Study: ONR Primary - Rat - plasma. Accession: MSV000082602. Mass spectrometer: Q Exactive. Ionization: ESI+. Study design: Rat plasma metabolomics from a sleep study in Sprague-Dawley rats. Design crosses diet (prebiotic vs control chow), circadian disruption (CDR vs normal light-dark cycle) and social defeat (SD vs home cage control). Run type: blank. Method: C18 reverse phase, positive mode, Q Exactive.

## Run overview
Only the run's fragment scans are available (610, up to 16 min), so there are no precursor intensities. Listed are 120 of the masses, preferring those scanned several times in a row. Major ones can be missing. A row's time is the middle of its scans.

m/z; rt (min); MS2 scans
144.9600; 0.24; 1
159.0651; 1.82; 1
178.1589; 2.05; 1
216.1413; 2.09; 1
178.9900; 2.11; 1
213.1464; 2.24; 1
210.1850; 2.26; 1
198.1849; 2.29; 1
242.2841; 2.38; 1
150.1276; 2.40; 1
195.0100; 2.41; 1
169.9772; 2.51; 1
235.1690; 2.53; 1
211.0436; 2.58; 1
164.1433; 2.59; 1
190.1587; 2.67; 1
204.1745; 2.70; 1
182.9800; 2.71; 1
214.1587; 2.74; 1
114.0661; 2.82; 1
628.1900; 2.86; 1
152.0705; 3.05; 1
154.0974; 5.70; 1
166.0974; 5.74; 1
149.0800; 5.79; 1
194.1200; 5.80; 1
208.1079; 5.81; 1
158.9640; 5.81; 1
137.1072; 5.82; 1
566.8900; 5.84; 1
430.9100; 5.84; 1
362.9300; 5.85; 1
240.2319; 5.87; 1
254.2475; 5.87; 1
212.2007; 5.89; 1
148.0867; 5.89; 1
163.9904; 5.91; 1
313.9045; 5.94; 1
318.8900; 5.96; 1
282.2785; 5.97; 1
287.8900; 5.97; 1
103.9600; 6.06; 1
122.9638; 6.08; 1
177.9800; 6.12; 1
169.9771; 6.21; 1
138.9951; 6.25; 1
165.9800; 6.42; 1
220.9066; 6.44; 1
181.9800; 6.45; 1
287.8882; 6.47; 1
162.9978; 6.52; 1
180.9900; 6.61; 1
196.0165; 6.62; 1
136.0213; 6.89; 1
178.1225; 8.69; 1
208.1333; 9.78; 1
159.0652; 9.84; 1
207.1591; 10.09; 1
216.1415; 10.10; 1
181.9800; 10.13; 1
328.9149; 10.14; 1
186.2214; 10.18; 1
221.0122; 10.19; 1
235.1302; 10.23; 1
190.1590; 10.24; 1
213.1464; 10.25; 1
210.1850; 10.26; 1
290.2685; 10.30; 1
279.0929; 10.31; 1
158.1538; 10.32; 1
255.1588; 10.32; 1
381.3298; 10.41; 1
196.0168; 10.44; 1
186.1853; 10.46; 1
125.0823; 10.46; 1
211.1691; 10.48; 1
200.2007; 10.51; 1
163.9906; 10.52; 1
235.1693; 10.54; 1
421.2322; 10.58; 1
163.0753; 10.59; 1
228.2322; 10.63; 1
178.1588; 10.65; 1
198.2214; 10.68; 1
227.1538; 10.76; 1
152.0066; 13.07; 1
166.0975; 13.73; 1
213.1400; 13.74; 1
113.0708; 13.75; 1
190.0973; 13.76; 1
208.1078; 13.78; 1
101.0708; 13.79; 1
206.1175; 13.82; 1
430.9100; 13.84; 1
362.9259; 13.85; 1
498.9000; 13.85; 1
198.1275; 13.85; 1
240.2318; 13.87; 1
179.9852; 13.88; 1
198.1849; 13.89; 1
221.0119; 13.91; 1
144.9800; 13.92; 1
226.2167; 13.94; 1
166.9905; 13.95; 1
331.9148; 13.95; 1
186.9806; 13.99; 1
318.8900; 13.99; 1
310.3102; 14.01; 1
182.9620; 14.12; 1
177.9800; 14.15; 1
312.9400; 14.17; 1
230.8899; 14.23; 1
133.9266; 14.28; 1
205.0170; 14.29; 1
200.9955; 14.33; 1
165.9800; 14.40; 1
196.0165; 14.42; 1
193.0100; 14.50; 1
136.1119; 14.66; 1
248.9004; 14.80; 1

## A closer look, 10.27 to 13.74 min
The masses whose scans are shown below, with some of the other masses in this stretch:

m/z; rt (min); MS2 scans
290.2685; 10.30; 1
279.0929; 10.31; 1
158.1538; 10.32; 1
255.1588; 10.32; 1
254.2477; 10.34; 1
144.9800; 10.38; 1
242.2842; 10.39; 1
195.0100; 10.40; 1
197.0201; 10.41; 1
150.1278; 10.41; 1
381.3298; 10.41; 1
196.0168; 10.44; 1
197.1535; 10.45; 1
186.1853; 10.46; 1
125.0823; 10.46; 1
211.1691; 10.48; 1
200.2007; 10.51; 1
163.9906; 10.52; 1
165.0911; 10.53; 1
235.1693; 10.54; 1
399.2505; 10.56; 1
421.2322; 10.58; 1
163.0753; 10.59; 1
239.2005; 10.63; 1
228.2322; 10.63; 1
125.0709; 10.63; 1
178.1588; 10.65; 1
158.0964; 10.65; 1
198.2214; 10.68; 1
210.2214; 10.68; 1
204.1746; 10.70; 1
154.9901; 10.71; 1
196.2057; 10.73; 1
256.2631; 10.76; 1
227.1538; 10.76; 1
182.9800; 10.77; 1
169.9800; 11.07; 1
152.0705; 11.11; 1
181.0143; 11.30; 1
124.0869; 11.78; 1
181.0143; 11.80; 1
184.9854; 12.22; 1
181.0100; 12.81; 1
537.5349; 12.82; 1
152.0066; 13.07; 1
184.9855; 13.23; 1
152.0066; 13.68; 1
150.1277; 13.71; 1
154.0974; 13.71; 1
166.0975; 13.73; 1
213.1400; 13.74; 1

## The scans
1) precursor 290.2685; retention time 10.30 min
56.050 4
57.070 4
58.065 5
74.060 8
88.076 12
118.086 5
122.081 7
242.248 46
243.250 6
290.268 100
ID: Tentatively N,N-bis(2-hydroxyethyl)dodecan-1-amine oxide, CCCCCCCCCCCC[N+]([O-])(CCO)CCO or a related isomer (C16H35NO3, [M+H]+).
Fragment ions:
  290.268 C16H36NO3+ precursor
  242.248 C15H32NO+
  122.081 C4H12NO3+
  118.086 C5H12NO2+
  88.076 C4H10NO+
  74.060 C3H8NO+
  58.065 C3H8N+
  57.070 C4H9+
  56.050 C3H6N+
Structure candidates for C16H35NO3 [M+H]+, most likely first:
  N,N-bis(2-hydroxyethyl)dodecan-1-amine oxide, CCCCCCCCCCCC[N+]([O-])(CCO)CCO 31%
  not listed 69%

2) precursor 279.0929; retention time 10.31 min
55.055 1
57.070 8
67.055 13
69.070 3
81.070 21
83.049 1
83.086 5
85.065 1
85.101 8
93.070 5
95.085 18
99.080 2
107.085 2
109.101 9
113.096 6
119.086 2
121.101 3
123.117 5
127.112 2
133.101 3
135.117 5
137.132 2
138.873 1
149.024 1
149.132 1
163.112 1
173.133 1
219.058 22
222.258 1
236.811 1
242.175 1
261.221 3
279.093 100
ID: The ion is C18H16OP+.

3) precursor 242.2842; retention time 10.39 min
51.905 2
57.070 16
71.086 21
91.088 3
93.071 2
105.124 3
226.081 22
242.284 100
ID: The ion is C16H36N+. Class: Organonitrogen compounds.
Fragment ions:
  242.284 C16H36N+ precursor
  71.086 C5H11+
  57.070 C4H9+

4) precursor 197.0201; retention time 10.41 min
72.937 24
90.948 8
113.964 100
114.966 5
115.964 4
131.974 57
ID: Reads as inorganic or metal-containing ion.

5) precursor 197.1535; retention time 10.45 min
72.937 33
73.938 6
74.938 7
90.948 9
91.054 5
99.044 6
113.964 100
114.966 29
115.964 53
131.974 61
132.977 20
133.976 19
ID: Reads as inorganic or metal-containing ion.

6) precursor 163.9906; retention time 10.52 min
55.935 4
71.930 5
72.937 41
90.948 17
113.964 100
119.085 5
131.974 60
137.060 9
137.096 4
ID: Reads as inorganic or metal-containing ion.

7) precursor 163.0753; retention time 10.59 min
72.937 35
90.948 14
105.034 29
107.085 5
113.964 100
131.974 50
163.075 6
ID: The ion is C10H11O2+. Much of the strong signal is not assigned to this ion.

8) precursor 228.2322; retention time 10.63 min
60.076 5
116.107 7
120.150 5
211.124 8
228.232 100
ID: Tentative composition C14H30NO+.

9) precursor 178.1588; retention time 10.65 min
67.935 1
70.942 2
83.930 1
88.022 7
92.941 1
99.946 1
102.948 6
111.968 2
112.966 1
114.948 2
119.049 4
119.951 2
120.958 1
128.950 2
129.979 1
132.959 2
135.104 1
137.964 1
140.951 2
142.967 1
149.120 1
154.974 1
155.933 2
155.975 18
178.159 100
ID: Reads as inorganic or metal-containing ion. A better scan would help confirm this.

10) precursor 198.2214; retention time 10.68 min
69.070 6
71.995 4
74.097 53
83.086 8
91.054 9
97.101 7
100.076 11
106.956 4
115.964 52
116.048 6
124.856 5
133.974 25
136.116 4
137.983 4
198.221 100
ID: Tentative composition C13H28N+.

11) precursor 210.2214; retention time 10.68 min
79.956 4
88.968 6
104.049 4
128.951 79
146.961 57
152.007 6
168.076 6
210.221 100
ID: Tentative composition C14H28N+. Another ion of the same compound would help confirm this. Much of the strong signal is not assigned to this ion.

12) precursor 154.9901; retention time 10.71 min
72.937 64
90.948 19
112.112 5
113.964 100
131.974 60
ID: Reads as inorganic or metal-containing ion.

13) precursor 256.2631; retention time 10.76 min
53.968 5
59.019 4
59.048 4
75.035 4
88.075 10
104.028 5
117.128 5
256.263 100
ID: C16H34NO+; most likely C16H33NO as [M+H]+. No structure assigned.

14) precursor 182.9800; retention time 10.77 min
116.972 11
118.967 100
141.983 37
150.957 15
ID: Reads as inorganic or metal-containing ion.

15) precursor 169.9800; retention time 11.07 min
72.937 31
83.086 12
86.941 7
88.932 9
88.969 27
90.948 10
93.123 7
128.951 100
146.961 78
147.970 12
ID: Reads as inorganic or metal-containing ion.

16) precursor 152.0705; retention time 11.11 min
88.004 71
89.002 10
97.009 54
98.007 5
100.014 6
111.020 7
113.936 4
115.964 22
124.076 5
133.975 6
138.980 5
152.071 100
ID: Tentative composition C8H10NO2+. Much of the strong signal is not assigned to this ion.

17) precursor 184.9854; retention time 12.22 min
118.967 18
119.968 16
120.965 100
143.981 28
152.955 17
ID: Reads as inorganic or metal-containing ion.

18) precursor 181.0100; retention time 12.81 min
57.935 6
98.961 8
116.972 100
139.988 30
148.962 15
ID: Reads as inorganic or metal-containing ion.

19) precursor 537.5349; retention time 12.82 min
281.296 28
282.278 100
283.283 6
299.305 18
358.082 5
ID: The ion is C34H69N2O2+.

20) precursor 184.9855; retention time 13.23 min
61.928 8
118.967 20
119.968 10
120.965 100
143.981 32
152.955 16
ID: Reads as inorganic or metal-containing ion.

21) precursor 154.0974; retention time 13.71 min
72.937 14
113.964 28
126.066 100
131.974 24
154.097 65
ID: C7H12N3O+; most likely C7H11N3O as [M+H]+. No structure assigned.
Fragment ions:
  154.097 C7H12N3O+ precursor
  126.066 C5H8N3O+

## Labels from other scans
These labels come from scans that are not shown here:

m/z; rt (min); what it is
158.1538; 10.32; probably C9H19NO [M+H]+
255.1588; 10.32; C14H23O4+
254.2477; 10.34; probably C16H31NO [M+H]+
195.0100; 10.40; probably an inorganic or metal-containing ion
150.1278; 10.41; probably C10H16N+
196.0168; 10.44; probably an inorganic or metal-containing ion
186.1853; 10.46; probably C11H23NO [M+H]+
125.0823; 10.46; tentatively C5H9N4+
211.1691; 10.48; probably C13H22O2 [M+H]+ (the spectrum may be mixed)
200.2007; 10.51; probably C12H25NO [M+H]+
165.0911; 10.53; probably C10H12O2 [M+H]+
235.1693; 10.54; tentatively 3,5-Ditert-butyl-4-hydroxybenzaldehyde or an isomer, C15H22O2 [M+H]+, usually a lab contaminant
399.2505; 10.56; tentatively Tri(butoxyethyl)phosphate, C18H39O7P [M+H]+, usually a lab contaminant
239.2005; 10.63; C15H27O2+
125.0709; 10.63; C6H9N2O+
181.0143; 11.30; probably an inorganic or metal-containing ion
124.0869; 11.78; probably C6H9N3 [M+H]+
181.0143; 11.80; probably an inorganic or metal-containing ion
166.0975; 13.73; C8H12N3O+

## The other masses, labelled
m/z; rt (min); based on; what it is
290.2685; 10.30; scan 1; tentatively N,N-bis(2-hydroxyethyl)dodecan-1-amine oxide or an isomer, C16H35NO3 [M+H]+, usually a lab contaminant
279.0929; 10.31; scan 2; probably C18H16OP+
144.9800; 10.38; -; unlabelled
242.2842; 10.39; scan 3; C16H36N+
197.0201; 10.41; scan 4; probably an inorganic or metal-containing ion
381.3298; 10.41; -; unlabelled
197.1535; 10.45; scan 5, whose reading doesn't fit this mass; unlabelled
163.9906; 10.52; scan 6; probably an inorganic or metal-containing ion
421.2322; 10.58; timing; probably [M+Na]+ of the molecule that gives 399.2505 (tentatively Tri(butoxyethyl)phosphate), usually a lab contaminant
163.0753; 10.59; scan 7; probably C10H11O2+ (the spectrum may be mixed)
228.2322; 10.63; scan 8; tentatively C14H30NO+
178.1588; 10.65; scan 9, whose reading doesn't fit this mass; unlabelled
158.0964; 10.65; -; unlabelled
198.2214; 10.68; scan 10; tentatively C13H28N+
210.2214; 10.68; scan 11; tentatively C14H28N+ (the spectrum may be mixed)
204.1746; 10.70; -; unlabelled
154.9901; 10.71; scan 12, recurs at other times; probably an inorganic or metal-containing ion (perhaps background, or a peak's tail)
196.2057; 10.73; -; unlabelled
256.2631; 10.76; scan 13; probably C16H33NO [M+H]+
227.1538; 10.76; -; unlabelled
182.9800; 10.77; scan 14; probably an inorganic or metal-containing ion
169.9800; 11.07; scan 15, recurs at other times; probably an inorganic or metal-containing ion (perhaps background, or a peak's tail)
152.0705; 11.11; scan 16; tentatively C8H10NO2+ (the spectrum may be mixed)
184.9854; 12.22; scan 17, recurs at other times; probably an inorganic or metal-containing ion (perhaps background, or a peak's tail)
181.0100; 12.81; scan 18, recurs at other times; probably an inorganic or metal-containing ion (perhaps background, or a peak's tail)
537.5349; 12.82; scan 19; probably C34H69N2O2+
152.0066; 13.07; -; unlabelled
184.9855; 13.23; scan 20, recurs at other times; probably an inorganic or metal-containing ion (perhaps background, or a peak's tail)
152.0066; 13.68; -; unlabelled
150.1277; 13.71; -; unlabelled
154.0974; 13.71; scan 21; probably C7H11N3O [M+H]+
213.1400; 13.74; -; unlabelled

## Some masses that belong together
- At 10.56 min, 2 masses probably come from one molecule, tentatively Tri(butoxyethyl)phosphate (C18H39O7P), usually a lab contaminant: 399.2505 [M+H]+ and 421.2322 [M+Na]+.